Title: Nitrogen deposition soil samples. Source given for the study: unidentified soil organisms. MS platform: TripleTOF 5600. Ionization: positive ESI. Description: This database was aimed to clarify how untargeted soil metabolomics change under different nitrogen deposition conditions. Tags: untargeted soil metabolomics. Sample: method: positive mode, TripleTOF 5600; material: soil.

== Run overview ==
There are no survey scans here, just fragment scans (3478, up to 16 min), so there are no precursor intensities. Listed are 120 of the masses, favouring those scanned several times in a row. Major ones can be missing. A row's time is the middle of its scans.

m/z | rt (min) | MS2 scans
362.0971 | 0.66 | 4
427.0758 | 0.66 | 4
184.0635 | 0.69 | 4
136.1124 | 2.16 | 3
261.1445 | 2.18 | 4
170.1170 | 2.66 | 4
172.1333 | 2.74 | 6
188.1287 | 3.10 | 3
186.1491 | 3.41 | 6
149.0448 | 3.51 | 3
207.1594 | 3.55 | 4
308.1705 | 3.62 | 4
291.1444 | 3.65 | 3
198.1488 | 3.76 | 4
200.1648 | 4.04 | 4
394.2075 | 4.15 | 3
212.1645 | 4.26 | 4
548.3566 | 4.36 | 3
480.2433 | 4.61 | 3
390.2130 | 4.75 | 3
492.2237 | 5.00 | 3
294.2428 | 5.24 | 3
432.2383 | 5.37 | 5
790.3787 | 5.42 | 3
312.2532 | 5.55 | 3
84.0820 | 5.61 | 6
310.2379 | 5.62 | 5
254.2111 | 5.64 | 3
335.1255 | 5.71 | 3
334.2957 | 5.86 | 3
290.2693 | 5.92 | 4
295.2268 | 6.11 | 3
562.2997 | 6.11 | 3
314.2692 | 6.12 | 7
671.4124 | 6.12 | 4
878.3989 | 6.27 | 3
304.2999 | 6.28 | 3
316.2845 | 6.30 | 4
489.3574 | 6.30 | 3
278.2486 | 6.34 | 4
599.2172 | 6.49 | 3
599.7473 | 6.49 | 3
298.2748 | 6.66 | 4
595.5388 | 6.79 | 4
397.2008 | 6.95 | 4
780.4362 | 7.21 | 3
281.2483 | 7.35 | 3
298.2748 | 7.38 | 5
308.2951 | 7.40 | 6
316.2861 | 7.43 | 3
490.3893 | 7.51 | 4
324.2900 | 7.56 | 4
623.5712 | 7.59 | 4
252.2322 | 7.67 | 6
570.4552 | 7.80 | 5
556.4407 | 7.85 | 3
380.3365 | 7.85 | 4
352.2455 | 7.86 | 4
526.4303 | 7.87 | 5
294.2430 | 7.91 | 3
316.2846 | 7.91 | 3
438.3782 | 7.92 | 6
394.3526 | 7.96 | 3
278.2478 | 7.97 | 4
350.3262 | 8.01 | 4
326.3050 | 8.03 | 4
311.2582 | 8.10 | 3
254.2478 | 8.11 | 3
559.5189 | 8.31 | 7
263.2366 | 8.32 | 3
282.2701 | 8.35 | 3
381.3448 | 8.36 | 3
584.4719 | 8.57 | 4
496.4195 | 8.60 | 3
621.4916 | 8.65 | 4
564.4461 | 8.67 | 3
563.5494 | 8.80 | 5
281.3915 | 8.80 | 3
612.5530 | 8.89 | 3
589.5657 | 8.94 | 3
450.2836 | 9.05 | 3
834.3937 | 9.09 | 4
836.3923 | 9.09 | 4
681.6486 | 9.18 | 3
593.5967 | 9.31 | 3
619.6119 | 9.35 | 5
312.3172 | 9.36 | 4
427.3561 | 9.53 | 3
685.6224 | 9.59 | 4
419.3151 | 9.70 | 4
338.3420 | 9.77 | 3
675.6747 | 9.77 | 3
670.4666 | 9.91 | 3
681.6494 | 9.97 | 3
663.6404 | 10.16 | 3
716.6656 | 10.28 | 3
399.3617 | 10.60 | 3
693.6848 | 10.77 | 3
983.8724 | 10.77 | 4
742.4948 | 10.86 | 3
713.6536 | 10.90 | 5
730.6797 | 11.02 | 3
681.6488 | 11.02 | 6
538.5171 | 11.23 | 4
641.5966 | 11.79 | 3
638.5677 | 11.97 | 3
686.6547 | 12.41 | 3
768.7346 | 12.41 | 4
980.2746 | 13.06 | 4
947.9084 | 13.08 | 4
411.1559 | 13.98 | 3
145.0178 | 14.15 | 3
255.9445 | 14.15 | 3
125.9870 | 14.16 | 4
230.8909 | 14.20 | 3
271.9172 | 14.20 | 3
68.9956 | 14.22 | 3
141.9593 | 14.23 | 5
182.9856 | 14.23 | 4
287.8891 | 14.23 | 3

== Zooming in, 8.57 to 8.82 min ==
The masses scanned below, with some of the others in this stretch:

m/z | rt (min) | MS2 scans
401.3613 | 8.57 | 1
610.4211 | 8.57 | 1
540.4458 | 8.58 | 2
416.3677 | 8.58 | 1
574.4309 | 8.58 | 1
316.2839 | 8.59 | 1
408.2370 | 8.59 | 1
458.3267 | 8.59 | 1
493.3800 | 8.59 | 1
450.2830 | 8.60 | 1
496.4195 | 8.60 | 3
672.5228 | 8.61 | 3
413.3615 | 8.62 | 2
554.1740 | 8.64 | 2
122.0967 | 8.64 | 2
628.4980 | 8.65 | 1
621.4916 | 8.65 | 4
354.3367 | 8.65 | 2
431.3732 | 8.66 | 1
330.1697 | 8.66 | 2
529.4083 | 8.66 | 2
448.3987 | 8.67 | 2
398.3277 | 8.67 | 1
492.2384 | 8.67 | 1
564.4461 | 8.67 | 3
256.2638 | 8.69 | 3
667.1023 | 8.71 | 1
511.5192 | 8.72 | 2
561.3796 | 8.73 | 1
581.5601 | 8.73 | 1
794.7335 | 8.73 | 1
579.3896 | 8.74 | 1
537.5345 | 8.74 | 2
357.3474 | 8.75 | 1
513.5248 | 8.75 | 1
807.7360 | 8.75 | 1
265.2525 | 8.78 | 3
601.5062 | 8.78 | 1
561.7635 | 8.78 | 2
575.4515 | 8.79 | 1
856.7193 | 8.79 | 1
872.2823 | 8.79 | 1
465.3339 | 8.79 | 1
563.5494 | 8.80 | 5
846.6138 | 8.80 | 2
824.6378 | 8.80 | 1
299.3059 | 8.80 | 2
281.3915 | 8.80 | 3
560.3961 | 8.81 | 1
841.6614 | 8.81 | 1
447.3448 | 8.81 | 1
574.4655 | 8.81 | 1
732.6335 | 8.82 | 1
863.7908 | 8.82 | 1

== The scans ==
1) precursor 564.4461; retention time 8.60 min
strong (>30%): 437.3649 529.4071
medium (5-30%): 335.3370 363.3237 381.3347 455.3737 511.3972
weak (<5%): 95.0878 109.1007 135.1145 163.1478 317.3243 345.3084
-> Likely formula C30H58O8 ([M+NH4]+, ion C30H62NO8+).
Chance of each structure for C30H58O8 [M+NH4]+: bis(2,3-dihydroxypropyl) tetracosanedioate, O=C(CCCCCCCCCCCCCCCCCCCCCCC(=O)OCC(O)CO)OCC(O)CO, p=0.49; O=C(CCCCCCCCCCCCCCCCCCCCCCC(=O)OC(CO)CO)OC(CO)CO (in silico), p=0.03; none of these, p=0.48

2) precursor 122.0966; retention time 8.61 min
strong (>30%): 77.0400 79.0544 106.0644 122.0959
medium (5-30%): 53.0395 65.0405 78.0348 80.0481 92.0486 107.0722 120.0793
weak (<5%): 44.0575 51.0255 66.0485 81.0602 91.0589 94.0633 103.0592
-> Composition C8H12N+; not identified further. Likely class: Pyridines and derivatives.

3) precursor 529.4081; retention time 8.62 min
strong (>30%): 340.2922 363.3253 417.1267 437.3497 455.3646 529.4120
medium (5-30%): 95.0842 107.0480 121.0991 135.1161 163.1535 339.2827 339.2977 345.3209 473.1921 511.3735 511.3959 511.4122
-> Ion formula probably C30H57O7+. This scan alone may not settle the call.

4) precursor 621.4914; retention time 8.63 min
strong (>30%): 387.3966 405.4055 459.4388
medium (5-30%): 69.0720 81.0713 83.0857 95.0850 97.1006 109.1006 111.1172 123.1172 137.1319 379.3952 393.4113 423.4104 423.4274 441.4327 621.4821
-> Composition C34H69O9+; not identified further. Much of the strong signal is not assigned to this ion.

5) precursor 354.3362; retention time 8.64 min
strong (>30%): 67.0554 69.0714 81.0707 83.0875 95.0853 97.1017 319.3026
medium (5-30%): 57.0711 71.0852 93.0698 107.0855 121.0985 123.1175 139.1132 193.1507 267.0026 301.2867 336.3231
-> Likely formula C22H43NO2 ([M+H]+, ion C22H44NO2+).

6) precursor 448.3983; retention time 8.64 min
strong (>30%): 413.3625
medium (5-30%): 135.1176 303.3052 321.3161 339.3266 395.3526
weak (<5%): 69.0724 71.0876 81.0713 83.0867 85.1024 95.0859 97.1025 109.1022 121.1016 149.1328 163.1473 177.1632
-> Tentatively the lipid MG 22:0;O (C25H50O5, [M+NH4]+).

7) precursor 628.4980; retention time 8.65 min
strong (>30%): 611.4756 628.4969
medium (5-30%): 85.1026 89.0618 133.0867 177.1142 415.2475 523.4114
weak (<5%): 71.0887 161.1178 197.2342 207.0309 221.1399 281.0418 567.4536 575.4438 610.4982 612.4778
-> Likely formula C32H66O10 ([M+NH4]+, ion C32H70NO10+). Likely class: Organooxygen compounds.
Chance of each structure for C32H66O10 [M+NH4]+: CCCCCCCCCCCCCCOCCOCCOCCOCCOCCOCCOCCOCCOCCO, p=0.47; none of these, p=0.53

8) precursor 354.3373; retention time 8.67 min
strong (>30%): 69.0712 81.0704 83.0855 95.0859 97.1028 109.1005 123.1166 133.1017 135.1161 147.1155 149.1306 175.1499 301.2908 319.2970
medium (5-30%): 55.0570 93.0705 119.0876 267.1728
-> Composition C22H44NO2+; not identified further.

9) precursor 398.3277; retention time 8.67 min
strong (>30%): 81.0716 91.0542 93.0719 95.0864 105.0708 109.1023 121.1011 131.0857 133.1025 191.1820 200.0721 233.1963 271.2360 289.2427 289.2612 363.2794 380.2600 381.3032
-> Composition C23H44NO4+; not identified further.

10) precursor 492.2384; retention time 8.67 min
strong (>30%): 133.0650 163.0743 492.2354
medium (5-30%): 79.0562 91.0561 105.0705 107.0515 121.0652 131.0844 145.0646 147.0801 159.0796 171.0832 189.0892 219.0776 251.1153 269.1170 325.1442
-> Likely formula C29H30O6 ([M+NH4]+, ion C29H34NO6+).
Chance of each structure for C29H30O6 [M+NH4]+: c1ccc(OCC2CO2)c(Cc2cccc(Cc3ccccc3OCC3CO3)c2OCC2CO2)c1, p=0.09; CC(c1ccc(OCC2CO2)cc1)(c1ccc(OCC2CO2)cc1)c1ccc(OCC2CO2)cc1, p=0.06; c1cc(OCC2CO2)ccc1Cc1ccc(Cc2ccc(OCC3CO3)cc2)c(OCC2CO2)c1, p=0.04; none of these, p=0.81

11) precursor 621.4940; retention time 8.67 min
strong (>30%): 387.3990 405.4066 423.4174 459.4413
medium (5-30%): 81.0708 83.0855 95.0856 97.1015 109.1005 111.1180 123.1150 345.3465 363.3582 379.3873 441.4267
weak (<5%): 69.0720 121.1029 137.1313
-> Composition C34H69O9+; not identified further. Much of the strong signal is not assigned to this ion.

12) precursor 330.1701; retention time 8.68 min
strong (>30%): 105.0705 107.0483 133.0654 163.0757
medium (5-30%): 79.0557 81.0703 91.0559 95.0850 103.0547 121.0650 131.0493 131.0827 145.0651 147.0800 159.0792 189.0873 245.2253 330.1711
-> Tentatively c1cc(OCC2CO2)ccc1Cc1ccc(OCC2CO2)cc1 or a related isomer (C19H20O4, [M+NH4]+).
Chance of each structure for C19H20O4 [M+NH4]+: c1cc(OCC2CO2)ccc1Cc1ccc(OCC2CO2)cc1, p=0.30; c1ccc(OCC2CO2)c(Cc2ccccc2OCC2CO2)c1, p=0.12; c1ccc(OCC2CO2)c(Cc2ccc(OCC3CO3)cc2)c1, p=0.07; none of these, p=0.51

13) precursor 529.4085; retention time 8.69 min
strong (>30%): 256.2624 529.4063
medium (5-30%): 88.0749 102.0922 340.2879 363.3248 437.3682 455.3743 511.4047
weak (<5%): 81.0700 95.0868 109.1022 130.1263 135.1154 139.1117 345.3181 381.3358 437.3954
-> Ion formula probably C30H57O7+. This scan alone may not settle the call. Much of the strong signal is not assigned to this ion.

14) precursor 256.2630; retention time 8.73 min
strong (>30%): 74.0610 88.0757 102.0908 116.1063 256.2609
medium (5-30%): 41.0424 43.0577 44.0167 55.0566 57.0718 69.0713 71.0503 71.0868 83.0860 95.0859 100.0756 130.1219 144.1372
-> Ion formula probably C16H34NO+. May be an in-source fragment.

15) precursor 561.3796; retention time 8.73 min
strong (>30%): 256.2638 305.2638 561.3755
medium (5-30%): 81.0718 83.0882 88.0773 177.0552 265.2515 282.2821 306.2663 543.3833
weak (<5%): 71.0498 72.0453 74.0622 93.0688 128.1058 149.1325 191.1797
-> Ion formula probably C33H53O7+. This ion alone may not settle the call.

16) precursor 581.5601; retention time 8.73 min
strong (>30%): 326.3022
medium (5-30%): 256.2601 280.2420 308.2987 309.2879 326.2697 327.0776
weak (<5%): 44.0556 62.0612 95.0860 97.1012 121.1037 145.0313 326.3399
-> Ion formula probably C36H73N2O3+. This ion alone may not settle the call.

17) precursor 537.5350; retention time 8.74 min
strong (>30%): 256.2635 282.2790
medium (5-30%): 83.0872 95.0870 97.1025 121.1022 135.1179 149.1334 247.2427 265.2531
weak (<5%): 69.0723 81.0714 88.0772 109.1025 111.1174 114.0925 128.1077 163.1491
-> Composition C34H69N2O2+; not identified further. Likely class: Fatty Acyls.

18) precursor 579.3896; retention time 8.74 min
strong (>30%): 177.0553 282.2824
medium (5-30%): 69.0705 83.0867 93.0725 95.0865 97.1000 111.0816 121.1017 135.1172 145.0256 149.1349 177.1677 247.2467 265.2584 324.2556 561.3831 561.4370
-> Likely formula C33H54O8 ([M+H]+, ion C33H55O8+).

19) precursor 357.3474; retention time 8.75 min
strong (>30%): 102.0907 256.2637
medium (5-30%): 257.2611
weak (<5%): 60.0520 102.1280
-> Ion formula probably C21H45N2O2+.
Chance of each structure for C21H44N2O2 [M+H]+: N-[1-(2-hydroxyethylamino)propyl]hexadecanamide, CCCCCCCCCCCCCCCC(=O)NC(CC)NCCO, p=0.23; none of these, p=0.77

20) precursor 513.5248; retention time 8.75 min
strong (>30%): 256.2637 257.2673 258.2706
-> Ion formula probably C32H67N2O2+. What was isolated is the M+2 isotope of that ion.

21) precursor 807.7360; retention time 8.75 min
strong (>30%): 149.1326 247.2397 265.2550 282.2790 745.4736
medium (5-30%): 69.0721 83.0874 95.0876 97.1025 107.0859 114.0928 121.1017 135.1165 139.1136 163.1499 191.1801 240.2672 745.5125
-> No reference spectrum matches. No formula scored well. Small ions: 163.1499 C12H19+, 121.1017 C9H13+, 114.0928 C6H12NO+, 107.0859 C8H11+, 97.1025 C7H13+.

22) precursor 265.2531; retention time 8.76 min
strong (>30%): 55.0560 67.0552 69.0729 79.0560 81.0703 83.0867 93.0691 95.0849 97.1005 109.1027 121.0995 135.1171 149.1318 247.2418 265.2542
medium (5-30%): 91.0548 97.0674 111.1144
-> Likely formula C18H34O2 ([M+H-H2O]+, ion C18H33O+).

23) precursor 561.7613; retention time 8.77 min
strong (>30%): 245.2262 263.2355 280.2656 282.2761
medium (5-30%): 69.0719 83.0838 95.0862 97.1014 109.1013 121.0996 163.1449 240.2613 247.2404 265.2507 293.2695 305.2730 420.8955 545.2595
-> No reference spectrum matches. No formula scored well. Small ions: 97.1014 C7H13+, 95.0862 C7H11+.

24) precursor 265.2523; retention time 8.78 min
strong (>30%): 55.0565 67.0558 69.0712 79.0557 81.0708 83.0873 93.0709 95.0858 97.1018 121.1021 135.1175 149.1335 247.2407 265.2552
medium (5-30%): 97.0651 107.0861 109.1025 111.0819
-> Composition C18H33O+; not identified further. Likely class: Fatty Acyls.

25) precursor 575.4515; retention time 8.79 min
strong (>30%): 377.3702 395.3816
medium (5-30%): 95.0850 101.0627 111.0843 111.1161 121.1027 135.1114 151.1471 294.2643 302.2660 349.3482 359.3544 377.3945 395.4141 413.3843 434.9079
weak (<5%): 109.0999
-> Ion formula probably C32H63O8+. This scan alone may not settle the call. Much of the strong signal is not assigned to this ion.

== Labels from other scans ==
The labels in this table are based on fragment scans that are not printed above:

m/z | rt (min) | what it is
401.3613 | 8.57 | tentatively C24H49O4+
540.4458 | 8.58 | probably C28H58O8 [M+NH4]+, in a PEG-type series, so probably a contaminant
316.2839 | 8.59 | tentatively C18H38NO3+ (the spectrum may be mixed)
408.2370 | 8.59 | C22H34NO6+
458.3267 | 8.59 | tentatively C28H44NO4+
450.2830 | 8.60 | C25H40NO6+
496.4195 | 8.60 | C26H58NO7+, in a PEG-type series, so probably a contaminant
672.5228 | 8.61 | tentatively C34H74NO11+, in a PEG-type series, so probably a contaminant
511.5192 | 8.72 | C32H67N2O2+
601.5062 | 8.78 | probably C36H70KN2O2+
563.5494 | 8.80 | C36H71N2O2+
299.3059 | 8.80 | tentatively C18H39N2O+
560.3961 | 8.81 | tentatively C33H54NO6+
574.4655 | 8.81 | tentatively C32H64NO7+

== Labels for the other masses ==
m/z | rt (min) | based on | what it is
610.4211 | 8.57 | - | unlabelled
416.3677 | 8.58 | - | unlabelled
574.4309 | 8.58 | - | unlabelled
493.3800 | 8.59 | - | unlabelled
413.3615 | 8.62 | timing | probably [M+H-H2O]+ of the molecule that gives 448.3987 (tentatively MG 22:0;O)
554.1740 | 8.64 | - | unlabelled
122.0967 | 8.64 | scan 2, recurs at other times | C8H12N+ (perhaps background, or a peak's tail)
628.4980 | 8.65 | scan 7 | probably C32H66O10 [M+NH4]+, in a PEG-type series, so probably a contaminant
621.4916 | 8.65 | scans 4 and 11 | probably C34H69O9+ (the spectrum may be mixed)
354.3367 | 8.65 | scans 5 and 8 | probably C22H43NO2 [M+H]+
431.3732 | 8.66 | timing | probably [M+H]+ of the molecule that gives 448.3987 (tentatively MG 22:0;O)
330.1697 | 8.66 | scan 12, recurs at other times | tentatively c1cc(OCC2CO2)ccc1Cc1ccc(OCC2CO2)cc1 or an isomer, C19H20O4 [M+NH4]+, usually a lab contaminant (perhaps background, or a peak's tail)
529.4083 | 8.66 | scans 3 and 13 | tentatively C30H57O7+
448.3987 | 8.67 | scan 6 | tentatively MG 22:0;O, C25H50O5 [M+NH4]+
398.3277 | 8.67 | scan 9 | C23H44NO4+
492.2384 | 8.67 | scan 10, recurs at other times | probably C29H30O6 [M+NH4]+ (perhaps background, or a peak's tail)
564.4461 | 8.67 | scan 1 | probably C30H58O8 [M+NH4]+
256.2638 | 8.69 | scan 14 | tentatively C16H34NO+
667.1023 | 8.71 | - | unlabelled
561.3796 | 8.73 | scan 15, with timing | probably [M+H-H2O]+ of the molecule that gives 579.3896 (C33H54O8)
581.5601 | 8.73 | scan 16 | tentatively C36H73N2O3+
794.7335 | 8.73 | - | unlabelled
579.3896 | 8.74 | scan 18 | probably C33H54O8 [M+H]+
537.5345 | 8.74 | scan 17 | C34H69N2O2+
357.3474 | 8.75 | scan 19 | tentatively C21H45N2O2+
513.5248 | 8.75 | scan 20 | perhaps an isotope peak of C32H67N2O2+
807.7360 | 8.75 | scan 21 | unlabelled
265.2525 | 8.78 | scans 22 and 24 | probably C18H34O2 [M+H-H2O]+
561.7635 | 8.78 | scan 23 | unlabelled
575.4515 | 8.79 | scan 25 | tentatively C32H63O8+ (the spectrum may be mixed)
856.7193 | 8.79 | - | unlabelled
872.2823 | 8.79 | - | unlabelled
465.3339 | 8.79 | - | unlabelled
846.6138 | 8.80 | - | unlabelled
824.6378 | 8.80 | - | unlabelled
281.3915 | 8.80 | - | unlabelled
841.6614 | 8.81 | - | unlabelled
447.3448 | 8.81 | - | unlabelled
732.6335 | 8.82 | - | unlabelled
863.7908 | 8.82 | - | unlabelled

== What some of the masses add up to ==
- At 8.67 min, 3 masses probably come from one molecule, tentatively MG 22:0;O (C25H50O5): 448.3987 [M+NH4]+, 431.3732 [M+H]+ and 413.3615 [M+H-H2O]+.
- At 8.74 min, 2 masses probably come from one molecule, C33H54O8: 579.3896 [M+H]+ and 561.3796 [M+H-H2O]+.